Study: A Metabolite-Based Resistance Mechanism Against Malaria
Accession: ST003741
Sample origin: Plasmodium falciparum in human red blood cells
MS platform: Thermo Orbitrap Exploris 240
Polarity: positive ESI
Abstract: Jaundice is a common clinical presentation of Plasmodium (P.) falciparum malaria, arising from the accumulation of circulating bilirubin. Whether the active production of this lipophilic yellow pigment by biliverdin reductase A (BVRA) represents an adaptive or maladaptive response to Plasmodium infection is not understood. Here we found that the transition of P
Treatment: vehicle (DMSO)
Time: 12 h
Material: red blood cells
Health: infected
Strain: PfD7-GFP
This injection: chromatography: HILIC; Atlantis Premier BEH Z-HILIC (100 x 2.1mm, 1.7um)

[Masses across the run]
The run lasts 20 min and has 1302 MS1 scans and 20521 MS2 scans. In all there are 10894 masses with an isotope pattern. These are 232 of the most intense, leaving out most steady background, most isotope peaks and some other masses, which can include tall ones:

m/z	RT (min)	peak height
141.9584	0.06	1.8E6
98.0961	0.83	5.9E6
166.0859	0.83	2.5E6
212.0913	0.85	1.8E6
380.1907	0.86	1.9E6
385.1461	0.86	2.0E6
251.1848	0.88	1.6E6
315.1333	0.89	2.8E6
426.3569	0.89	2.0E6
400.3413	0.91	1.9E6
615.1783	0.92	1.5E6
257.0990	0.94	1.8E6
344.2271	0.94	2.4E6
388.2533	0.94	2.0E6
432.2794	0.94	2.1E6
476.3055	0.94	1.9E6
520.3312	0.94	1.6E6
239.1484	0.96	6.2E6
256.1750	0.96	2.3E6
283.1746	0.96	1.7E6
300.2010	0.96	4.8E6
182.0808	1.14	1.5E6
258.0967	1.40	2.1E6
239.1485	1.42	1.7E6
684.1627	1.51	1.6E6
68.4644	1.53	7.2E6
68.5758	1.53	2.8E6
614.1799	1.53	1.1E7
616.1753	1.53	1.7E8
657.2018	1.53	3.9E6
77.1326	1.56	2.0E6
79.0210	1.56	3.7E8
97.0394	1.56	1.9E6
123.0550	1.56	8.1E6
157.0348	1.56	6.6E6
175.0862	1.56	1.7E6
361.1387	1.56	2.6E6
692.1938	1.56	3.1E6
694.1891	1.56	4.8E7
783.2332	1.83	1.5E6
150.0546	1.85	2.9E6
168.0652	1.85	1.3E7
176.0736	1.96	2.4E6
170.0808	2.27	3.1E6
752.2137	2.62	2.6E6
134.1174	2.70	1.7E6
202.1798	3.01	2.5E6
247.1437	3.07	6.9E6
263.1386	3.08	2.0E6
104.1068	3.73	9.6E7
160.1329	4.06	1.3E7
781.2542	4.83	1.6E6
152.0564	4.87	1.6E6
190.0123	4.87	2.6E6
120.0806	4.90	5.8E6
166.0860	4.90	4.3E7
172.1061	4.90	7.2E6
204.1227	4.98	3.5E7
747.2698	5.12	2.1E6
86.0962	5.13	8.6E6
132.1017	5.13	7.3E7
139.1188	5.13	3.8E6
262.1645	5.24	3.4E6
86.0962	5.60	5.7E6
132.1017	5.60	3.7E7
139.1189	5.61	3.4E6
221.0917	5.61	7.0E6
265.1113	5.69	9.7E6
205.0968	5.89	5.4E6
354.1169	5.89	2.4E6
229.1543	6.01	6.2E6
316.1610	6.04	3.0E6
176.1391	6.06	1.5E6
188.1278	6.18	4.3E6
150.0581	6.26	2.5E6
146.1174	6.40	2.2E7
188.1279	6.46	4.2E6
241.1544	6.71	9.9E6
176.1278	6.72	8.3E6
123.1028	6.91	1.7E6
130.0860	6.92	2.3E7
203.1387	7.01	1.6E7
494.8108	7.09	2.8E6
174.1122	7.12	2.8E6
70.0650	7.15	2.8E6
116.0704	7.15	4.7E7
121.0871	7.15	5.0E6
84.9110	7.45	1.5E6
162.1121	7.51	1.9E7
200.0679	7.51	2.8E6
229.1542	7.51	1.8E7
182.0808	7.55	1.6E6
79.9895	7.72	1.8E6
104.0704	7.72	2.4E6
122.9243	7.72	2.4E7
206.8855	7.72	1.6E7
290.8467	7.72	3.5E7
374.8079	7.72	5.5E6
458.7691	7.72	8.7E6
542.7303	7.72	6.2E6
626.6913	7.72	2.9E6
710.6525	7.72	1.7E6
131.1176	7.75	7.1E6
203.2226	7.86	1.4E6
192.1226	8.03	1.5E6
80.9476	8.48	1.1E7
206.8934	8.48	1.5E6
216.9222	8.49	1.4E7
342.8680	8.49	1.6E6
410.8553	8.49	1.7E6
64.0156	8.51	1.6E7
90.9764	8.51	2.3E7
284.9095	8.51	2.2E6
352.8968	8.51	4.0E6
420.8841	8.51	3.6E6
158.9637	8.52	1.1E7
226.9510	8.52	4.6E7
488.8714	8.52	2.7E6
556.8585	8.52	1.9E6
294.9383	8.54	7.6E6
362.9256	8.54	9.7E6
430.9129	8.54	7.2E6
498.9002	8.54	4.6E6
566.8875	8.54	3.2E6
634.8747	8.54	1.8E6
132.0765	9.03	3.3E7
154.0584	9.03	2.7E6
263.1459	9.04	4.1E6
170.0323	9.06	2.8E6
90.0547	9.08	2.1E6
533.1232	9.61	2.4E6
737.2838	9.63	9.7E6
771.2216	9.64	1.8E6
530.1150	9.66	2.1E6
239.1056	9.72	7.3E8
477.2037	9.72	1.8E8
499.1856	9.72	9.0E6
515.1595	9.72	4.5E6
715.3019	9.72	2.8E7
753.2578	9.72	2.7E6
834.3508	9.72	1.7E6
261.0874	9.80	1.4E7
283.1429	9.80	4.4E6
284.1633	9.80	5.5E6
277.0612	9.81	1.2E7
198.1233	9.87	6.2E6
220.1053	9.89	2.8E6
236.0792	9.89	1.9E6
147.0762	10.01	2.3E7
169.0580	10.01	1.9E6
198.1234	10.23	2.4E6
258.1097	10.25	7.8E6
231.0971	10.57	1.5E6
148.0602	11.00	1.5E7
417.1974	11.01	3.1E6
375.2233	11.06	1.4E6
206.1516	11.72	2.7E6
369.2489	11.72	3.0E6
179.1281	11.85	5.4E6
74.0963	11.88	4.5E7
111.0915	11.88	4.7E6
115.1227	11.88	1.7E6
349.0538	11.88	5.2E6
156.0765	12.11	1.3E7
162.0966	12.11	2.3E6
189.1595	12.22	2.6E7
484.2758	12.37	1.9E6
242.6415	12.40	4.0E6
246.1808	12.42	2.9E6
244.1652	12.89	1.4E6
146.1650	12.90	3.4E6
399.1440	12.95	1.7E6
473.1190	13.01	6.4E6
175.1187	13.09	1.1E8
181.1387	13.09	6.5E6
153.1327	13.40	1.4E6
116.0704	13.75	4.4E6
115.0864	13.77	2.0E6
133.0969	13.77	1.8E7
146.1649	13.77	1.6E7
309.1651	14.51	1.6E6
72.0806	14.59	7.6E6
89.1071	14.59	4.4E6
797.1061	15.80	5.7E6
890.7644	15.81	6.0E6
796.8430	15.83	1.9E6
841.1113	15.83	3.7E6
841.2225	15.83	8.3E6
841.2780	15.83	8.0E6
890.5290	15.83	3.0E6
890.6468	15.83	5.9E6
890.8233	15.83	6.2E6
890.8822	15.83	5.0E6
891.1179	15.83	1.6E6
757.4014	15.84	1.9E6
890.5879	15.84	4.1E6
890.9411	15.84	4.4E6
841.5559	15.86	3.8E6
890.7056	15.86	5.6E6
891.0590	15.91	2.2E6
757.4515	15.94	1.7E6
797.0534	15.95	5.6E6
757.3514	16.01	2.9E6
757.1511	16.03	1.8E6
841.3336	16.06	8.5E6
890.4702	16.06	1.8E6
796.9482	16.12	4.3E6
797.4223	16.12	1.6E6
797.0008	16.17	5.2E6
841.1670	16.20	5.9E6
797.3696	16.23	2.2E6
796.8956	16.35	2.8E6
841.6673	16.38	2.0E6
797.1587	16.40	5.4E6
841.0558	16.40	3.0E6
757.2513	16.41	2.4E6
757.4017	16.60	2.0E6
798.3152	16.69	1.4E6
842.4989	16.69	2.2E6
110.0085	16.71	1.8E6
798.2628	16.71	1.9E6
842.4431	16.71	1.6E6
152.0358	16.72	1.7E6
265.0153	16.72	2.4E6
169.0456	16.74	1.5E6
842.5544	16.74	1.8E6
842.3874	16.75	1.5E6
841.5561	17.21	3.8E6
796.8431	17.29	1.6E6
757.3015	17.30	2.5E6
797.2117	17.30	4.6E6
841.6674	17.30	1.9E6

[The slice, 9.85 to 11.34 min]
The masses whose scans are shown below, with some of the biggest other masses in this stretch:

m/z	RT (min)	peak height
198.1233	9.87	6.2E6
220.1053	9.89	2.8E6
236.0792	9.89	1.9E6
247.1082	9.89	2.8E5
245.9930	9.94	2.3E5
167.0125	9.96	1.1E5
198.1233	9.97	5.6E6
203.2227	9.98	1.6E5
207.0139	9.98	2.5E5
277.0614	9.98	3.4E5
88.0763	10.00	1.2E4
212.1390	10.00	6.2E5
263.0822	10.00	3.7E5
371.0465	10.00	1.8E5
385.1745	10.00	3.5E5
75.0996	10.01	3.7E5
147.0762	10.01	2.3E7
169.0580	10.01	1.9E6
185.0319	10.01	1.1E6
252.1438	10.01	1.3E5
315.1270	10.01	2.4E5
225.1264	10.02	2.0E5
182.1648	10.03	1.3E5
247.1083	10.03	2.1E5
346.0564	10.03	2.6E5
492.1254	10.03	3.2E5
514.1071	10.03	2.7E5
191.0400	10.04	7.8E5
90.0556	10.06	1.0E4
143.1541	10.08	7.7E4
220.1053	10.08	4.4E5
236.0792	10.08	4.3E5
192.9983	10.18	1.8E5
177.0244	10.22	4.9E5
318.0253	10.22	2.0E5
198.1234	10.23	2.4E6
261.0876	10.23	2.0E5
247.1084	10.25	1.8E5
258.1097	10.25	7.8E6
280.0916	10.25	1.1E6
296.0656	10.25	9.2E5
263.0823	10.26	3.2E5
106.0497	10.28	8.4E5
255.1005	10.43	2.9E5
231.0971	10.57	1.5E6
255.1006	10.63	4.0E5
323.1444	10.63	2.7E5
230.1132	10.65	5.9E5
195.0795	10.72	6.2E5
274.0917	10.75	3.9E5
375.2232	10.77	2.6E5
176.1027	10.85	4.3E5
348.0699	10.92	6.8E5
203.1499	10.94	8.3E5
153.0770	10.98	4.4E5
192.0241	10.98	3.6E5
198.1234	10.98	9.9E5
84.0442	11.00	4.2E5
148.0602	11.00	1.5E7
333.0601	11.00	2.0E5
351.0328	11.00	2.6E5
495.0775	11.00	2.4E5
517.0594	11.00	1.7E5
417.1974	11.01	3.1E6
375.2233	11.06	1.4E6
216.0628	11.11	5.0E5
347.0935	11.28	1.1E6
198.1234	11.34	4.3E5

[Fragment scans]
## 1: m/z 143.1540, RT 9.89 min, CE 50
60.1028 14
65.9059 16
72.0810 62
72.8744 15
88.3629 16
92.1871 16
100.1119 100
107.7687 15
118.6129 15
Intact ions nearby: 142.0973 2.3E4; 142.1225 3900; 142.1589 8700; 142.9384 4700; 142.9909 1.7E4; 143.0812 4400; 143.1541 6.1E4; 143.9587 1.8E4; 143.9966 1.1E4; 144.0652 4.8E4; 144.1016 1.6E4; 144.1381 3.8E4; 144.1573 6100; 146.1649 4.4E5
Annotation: Composition C8H19N2+; not identified further. Confidence 1.00.
Peak assignments: m/z 100.1119 C6H14N+ (C2H5N lost) | m/z 72.0810 C4H10N+ (C4H9N lost)

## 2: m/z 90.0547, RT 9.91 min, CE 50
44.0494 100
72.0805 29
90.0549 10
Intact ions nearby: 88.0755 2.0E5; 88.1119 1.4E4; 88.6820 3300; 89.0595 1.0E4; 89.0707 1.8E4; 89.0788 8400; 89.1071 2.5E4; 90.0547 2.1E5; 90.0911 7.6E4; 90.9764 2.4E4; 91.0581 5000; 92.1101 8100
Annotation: [M+H]+ of C3H7NO2; best candidate, uncertain: Alanine, CC(N)C(=O)O. Confidence 0.51. Class: Carboxylic acids and derivatives.
Peak assignments: m/z 90.0549 C3H8NO2+ (precursor) | m/z 44.0494 C2H6N+ (CH2O2 lost)
Structure candidates for C3H7NO2 [M+H]+, most likely first: Alanine, CC(N)C(=O)O (51%) | Sarcosine, CNCC(=O)O (13%) | other (36%)

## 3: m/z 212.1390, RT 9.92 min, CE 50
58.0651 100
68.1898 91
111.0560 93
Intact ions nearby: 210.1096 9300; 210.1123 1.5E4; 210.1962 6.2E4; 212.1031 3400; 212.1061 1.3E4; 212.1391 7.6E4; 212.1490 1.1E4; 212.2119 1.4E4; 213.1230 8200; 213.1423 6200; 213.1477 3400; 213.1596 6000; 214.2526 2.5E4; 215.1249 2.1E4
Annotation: Ion C10H18N3O2+, likely [M+H]+ of C10H17N3O2; structure open. Confidence 0.84.
Peak assignments: m/z 111.0560 C5H7N2O+ | m/z 58.0651 C3H8N+

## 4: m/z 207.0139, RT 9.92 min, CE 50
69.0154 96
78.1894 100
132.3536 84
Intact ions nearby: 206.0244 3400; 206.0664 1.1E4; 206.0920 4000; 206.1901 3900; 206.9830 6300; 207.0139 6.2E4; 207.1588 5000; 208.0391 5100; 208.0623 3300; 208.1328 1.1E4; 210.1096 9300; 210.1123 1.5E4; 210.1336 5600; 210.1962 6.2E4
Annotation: Tentative composition C5H9KN2NaO3+. Another ion of the same compound would help confirm this. Some main peaks are unassigned, so the spectrum may be mixed.

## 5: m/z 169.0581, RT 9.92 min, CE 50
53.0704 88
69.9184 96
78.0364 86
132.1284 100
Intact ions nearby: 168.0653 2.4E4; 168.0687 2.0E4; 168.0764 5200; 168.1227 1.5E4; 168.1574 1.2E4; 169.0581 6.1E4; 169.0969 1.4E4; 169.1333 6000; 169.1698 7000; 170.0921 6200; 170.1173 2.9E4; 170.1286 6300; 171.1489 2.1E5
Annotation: Composition C5H10N2NaO3+; not identified further. Another ion of the same compound would help confirm this. Some main peaks are unassigned, so the spectrum may be mixed.

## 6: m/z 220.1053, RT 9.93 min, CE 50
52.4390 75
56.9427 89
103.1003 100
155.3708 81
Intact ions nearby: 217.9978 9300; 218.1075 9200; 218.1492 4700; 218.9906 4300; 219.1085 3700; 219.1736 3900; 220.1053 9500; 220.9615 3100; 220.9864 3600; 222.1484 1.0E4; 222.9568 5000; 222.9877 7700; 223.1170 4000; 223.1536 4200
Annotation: Tentative composition C9H15N3NaO2+. A better scan would help confirm this. Some main peaks are unassigned, so the spectrum may be mixed.

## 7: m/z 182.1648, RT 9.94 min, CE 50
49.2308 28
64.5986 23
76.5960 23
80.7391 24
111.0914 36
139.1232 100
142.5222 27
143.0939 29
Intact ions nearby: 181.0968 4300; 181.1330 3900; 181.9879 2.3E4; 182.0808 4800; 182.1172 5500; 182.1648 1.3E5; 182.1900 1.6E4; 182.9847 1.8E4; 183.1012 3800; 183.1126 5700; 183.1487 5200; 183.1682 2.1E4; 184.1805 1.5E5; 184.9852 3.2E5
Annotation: Ion C10H20N3+, likely [M+H]+ of C10H19N3; structure open. Some main peaks are unassigned, so the spectrum may be mixed.

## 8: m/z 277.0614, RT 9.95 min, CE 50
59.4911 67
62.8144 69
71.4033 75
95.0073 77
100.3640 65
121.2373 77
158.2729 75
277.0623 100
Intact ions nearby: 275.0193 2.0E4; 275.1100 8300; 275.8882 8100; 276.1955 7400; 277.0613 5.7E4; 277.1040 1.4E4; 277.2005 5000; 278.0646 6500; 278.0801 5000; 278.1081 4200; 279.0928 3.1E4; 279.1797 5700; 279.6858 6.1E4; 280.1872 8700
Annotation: Composition C8H18KN2O4S+; not identified further. Another ion of the same compound would help confirm this. Some main peaks are unassigned, so the spectrum may be mixed.

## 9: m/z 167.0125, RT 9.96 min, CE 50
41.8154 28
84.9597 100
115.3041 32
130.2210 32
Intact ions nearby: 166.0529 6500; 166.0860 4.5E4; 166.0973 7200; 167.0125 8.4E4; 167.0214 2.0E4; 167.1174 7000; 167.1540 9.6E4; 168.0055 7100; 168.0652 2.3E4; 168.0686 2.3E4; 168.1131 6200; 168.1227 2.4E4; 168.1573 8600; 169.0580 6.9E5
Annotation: Reads as inorganic or metal-containing ion. A better scan would help confirm this. Confidence 0.78. The spectrum may be mixed.

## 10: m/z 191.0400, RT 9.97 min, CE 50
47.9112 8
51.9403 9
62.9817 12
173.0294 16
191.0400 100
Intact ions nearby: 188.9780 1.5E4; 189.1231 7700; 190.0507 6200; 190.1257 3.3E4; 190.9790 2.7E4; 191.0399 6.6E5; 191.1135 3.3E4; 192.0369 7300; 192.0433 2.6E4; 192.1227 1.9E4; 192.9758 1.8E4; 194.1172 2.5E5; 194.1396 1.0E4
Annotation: Elutes with scan 5, and the two masses fit one molecule, C5H10N2O3, as [M+Na]+ there and [M+2Na-H]+ here. Going by this scan only: Reads as inorganic or metal-containing ion. Confidence 0.65.

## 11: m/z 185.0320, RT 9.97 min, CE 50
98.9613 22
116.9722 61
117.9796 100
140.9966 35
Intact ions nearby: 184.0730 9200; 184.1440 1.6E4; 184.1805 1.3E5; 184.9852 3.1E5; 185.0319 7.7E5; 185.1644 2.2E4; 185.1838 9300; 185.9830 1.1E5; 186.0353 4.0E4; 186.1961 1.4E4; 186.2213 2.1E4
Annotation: Elutes with scan 5, and together they fit one molecule, C5H10N2O3, as [M+Na]+ there and [M+K]+ here. That would make the ion C5H10KN2O3+.

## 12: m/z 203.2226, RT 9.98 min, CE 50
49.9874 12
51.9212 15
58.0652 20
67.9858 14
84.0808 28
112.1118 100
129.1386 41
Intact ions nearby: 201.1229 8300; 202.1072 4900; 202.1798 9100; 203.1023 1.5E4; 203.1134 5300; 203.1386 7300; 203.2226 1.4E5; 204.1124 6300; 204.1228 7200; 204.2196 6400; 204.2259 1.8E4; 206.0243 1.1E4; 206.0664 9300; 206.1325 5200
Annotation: Composition C10H27N4+; not identified further. A better scan would help confirm this. Some main peaks are unassigned, so the spectrum may be mixed.

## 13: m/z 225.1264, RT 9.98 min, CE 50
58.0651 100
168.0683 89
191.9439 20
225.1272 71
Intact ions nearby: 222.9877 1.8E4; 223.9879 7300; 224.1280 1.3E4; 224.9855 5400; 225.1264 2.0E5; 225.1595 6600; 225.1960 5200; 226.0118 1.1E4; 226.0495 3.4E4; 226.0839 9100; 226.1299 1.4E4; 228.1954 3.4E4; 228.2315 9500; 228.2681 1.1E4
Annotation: Ion C8H21N2O3S+, likely [M+H]+ of C8H20N2O3S; structure open. Confidence 0.72.
Peak assignments: m/z 225.1272 C8H21N2O3S+ (precursor) | m/z 168.0683 C5H14NO3S+ (C3H7N lost) | m/z 58.0651 C3H8N+

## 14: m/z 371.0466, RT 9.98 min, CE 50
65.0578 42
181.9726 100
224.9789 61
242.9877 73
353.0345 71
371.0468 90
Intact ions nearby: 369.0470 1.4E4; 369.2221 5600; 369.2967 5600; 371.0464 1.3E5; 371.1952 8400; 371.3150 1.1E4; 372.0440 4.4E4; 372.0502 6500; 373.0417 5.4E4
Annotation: Reads as inorganic or metal-containing ion. Confidence 0.80.

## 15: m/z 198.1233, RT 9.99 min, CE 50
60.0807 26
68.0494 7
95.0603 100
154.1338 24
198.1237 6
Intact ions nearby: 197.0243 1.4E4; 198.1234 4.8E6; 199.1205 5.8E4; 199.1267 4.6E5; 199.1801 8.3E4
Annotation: Likely Hercynine, C[N+](C)(C)C(Cc1cnc[nH]1)C(=O)[O-] (C9H15N3O2, [M+H]+). Confidence 0.71. Class: Carboxylic acids and derivatives.
Peak assignments: m/z 198.1237 C9H16N3O2+ (precursor) | m/z 154.1338 C8H16N3+ (CO2 lost) | m/z 95.0603 C5H7N2+ | m/z 68.0494 C4H6N+ | m/z 60.0807 C3H10N+ protonated trimethylamine
Structure candidates for C9H15N3O2 [M+H]+, most likely first: Hercynine, C[N+](C)(C)C(Cc1cnc[nH]1)C(=O)[O-] (71%) | other (29%)

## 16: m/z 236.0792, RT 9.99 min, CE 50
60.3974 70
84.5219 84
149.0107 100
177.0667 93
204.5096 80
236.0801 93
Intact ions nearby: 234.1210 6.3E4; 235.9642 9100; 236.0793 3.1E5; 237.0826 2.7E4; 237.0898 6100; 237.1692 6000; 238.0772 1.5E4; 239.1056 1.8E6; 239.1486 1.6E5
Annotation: Composition C9H15KN3O2+; not identified further. Another ion of the same compound would help confirm this.

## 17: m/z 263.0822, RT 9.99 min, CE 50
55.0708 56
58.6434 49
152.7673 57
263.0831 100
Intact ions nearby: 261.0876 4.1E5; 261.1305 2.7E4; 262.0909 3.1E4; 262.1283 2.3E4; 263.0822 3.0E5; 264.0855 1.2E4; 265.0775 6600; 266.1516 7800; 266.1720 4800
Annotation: Tentative composition C8H20KN2O3S+. Another ion of the same compound would help confirm this. Some main peaks are unassigned, so the spectrum may be mixed.

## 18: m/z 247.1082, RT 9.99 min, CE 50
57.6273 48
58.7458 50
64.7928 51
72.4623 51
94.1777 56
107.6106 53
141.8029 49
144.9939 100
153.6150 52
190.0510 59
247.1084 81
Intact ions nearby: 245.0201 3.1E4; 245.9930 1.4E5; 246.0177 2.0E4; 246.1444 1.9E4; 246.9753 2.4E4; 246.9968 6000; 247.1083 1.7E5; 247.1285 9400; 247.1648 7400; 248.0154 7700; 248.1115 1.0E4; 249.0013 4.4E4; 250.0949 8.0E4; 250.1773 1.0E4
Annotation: Composition C8H20N2NaO3S+; not identified further. Another ion of the same compound would help confirm this. Some main peaks are unassigned, so the spectrum may be mixed.

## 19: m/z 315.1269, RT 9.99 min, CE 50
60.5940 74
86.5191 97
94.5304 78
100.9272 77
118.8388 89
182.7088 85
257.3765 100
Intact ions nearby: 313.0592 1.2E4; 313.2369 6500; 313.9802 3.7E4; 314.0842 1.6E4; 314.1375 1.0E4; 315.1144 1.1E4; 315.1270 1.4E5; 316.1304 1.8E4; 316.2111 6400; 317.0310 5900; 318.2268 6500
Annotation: Composition C10H20N4NaO6+; not identified further. Another ion of the same compound would help confirm this. Some main peaks are unassigned, so the spectrum may be mixed.

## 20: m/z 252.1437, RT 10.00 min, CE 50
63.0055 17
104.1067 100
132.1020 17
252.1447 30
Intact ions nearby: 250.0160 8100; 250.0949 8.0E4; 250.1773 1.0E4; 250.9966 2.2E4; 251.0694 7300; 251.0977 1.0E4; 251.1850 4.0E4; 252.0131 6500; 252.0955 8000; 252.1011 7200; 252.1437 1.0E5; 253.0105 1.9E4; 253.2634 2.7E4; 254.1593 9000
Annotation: Tentative composition C10H22NO6+. A better scan would help confirm this. Confidence 0.77.
Peak assignments: m/z 252.1447 C10H22NO6+ (precursor) | m/z 132.1020 C6H14NO2+ | m/z 104.1067 C5H14NO+

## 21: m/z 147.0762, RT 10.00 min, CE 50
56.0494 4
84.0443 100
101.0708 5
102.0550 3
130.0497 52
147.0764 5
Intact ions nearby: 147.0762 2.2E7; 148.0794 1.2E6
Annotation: Elutes with scan 5, and together they fit one molecule, C5H10N2O3, as [M+Na]+ there and [M+H]+ here. [M+H]+, C5H10N2O3, N=C(O)CCC(N)C(=O)O, Glutamine [level 2]. Belongs to Organic acids and derivatives / Carboxylic acids and derivatives.
Peak assignments: m/z 147.0764 C5H11N2O3+ (precursor) | m/z 130.0497 C5H8NO3+ (NH3 lost) | m/z 102.0550 C4H8NO2+ (CH3NO lost) | m/z 101.0708 C4H9N2O+ (CH2O2 lost) | m/z 84.0443 C4H6NO+ (CH5NO2 lost) | m/z 56.0494 C3H6N+ (C2H5NO3 lost)

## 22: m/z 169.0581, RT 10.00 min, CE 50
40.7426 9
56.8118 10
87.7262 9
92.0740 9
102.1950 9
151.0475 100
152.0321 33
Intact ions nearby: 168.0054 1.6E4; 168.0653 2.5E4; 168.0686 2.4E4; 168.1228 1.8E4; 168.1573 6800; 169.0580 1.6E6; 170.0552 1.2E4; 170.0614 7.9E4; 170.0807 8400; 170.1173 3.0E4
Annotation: Appears at about the same time as scan 21, and the two masses fit one molecule, C5H10N2O3, as [M+H]+ there and [M+Na]+ here. Tentatively Glutamine, NC(=O)CCC(N)C(=O)O or a related isomer (C5H10N2O3, [M+Na]+). Confidence 0.53.
Peak assignments: m/z 152.0321 C5H7NNaO3+ (NH3 lost) | m/z 151.0475 C5H8N2NaO2+ (H2O lost)
Structure candidates for C5H10N2O3 [M+Na]+, most likely first: Glutamine, NC(=O)CCC(N)C(=O)O (44%) | Isoglutamine, NC(=O)C(N)CCC(=O)O (3%) | other (53%)

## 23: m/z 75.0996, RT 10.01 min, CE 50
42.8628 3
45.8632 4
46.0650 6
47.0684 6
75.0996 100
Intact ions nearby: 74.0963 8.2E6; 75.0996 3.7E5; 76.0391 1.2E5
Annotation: Composition C4H12N+; not identified further. What was isolated is the M+1 isotope of that ion.

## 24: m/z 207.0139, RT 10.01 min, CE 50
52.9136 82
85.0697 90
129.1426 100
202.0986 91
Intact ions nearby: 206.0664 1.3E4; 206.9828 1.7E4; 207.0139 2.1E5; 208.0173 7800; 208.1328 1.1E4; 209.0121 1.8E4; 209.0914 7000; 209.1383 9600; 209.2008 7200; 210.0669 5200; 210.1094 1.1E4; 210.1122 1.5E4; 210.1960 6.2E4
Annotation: Tentative composition C5H9KN2NaO3+. Another ion of the same compound would help confirm this. Some main peaks are unassigned, so the spectrum may be mixed.

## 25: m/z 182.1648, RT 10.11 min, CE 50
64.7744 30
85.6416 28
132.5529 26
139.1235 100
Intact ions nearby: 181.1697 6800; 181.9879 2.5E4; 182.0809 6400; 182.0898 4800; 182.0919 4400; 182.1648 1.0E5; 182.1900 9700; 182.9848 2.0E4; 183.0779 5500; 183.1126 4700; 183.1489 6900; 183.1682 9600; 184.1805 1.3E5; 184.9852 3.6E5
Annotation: Composition C10H20N3+; not identified further. A better scan would help confirm this. Confidence 0.97.
Peak assignments: m/z 139.1235 C8H15N2+ (C2H5N lost)

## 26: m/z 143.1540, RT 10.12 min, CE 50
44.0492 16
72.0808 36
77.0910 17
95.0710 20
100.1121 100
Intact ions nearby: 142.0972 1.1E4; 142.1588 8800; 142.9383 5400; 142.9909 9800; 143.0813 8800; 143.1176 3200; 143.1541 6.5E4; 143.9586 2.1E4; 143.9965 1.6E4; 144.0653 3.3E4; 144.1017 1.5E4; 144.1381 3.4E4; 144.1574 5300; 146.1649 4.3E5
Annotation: Ion C8H19N2+, likely [M+H]+ of C8H18N2; structure open. Confidence 0.81.
Peak assignments: m/z 100.1121 C6H14N+ (C2H5N lost) | m/z 72.0808 C4H10N+ (C4H9N lost) | m/z 44.0492 C2H6N+ (C6H13N lost)

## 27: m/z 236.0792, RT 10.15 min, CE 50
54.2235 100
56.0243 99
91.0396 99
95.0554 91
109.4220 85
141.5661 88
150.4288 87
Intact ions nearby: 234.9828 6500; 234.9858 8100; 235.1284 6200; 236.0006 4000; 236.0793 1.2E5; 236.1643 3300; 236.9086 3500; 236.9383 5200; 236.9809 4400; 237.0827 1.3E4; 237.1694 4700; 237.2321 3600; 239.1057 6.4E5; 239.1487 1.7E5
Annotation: Composition C9H15KN3O2+; not identified further. Another ion of the same compound would help confirm this. Some main peaks are unassigned, so the spectrum may be mixed.

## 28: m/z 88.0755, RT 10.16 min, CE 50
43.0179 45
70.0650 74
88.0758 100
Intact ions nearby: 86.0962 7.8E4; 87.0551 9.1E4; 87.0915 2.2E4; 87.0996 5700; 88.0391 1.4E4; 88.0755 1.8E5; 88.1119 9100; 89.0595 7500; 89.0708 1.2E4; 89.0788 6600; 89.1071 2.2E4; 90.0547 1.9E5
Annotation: Ion C4H10NO+, likely [M+H]+ of C4H9NO; structure open. Confidence 0.88.
Peak assignments: m/z 88.0758 C4H10NO+ (precursor) | m/z 70.0650 C4H8N+ (H2O lost) | m/z 43.0179 C2H3O+ (C2H7N lost)
Structure candidates for C4H9NO [M+H]+, most likely first: Dimethylacetamide, CC(=O)N(C)C (12%) | 3-aminobutan-2-one, CC(=O)C(C)N (7%) | pyrrolidin-3-ol, OC1CCNC1 (4%) | 2-(1-Aziridinyl)ethanol, OCCN1CC1 (3%) | other (74%)

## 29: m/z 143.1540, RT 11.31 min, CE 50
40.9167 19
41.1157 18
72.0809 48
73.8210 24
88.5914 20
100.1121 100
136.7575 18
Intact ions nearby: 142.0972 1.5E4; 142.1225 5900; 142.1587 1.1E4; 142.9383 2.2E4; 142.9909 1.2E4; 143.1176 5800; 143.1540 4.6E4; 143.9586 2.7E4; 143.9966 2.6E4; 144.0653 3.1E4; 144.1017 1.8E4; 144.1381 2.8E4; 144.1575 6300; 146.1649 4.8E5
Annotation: Ion C8H19N2+, likely [M+H]+ of C8H18N2; structure open. Confidence 0.84.
Peak assignments: m/z 100.1121 C6H14N+ (C2H5N lost) | m/z 72.0809 C4H10N+ (C4H9N lost)

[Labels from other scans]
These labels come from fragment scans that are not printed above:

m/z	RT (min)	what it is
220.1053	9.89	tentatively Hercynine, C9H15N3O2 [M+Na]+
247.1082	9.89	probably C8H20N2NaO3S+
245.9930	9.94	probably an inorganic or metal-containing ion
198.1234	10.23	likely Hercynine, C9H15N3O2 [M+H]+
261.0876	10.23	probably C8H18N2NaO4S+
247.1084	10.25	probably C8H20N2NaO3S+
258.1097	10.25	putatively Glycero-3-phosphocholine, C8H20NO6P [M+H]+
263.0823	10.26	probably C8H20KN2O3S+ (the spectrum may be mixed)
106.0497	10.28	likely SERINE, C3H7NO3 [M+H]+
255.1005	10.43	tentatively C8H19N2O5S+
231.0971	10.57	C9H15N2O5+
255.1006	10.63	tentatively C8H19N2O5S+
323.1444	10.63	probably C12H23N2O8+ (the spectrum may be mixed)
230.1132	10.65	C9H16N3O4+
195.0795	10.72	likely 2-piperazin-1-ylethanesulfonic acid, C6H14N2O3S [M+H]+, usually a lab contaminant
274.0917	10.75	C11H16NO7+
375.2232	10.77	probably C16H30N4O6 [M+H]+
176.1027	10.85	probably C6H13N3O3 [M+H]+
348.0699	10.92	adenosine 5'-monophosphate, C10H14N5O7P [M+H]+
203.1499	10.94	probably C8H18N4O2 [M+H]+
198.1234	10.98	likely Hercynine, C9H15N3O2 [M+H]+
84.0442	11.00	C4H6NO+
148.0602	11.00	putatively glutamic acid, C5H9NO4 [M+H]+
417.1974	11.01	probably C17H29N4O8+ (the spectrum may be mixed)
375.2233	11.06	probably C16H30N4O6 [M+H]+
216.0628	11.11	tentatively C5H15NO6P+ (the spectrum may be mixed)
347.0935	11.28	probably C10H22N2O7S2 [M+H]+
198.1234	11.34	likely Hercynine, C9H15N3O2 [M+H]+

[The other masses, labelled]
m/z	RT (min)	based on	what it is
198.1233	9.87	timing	probably [M+H]+ of the molecule that gives 220.1053 (tentatively Hercynine)
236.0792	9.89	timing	probably [M+K]+ of the molecule that gives 220.1053 (tentatively Hercynine)
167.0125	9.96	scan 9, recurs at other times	probably an inorganic or metal-containing ion (perhaps background, or a peak's tail)
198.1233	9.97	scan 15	likely Hercynine, C9H15N3O2 [M+H]+
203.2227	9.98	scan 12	probably C10H27N4+ (the spectrum may be mixed)
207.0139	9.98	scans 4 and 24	tentatively C5H9KN2NaO3+ (the spectrum may be mixed)
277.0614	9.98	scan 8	probably C8H18KN2O4S+ (the spectrum may be mixed)
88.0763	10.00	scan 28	probably C4H9NO [M+H]+
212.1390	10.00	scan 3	probably C10H17N3O2 [M+H]+
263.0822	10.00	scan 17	tentatively C8H20KN2O3S+ (the spectrum may be mixed)
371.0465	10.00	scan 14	probably an inorganic or metal-containing ion
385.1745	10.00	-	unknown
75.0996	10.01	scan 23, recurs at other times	perhaps an isotope peak of C4H12N+ (perhaps background, or a peak's tail)
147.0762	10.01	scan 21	putatively Glutamine, C5H10N2O3 [M+H]+
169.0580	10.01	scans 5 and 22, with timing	probably [M+Na]+ of the molecule that gives 147.0762 (putatively Glutamine)
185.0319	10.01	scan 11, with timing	probably [M+K]+ of the molecule that gives 147.0762 (putatively Glutamine)
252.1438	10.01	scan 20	tentatively C10H22NO6+
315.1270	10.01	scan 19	probably C10H20N4NaO6+ (the spectrum may be mixed)
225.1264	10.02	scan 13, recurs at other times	probably C8H20N2O3S [M+H]+ (perhaps background, or a peak's tail)
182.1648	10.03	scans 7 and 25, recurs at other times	probably C10H19N3 [M+H]+ (the spectrum may be mixed) (perhaps background, or a peak's tail)
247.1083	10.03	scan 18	probably C8H20N2NaO3S+ (the spectrum may be mixed)
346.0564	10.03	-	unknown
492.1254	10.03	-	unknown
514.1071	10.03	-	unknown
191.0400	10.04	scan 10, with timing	probably [M+2Na-H]+ of the molecule that gives 147.0762 (putatively Glutamine)
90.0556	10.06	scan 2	tentatively Alanine, C3H7NO2 [M+H]+
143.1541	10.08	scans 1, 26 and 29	probably C8H18N2 [M+H]+
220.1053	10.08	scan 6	tentatively C9H15N3NaO2+ (the spectrum may be mixed)
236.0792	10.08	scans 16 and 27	probably C9H15KN3O2+
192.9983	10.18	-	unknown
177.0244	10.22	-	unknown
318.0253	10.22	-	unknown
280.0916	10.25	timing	probably [M+Na]+ of the molecule that gives 258.1097 (putatively Glycero-3-phosphocholine)
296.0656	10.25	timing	probably [M+K]+ of the molecule that gives 258.1097 (putatively Glycero-3-phosphocholine)
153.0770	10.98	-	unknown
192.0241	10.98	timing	probably [M+2Na-H]+ of the molecule that gives 148.0602 (putatively glutamic acid)
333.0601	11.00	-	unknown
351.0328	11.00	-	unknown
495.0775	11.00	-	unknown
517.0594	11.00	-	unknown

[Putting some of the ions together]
- At 9.89 min, 3 masses probably come from one molecule, tentatively Hercynine (C9H15N3O2): 220.1053 [M+Na]+, 198.1233 [M+H]+ and 236.0792 [M+K]+.
- At 10.01 min, 4 masses probably come from one molecule, putatively Glutamine (C5H10N2O3): 147.0762 [M+H]+, 169.0580 [M+Na]+, 185.0319 [M+K]+ and 191.0400 [M+2Na-H]+.
- At 10.25 min, 3 masses probably come from one molecule, putatively Glycero-3-phosphocholine (C8H20NO6P): 258.1097 [M+H]+, 280.0916 [M+Na]+ and 296.0656 [M+K]+.
- At 11.00 min, 2 masses probably come from one molecule, putatively glutamic acid (C5H9NO4): 148.0602 [M+H]+ and 192.0241 [M+2Na-H]+.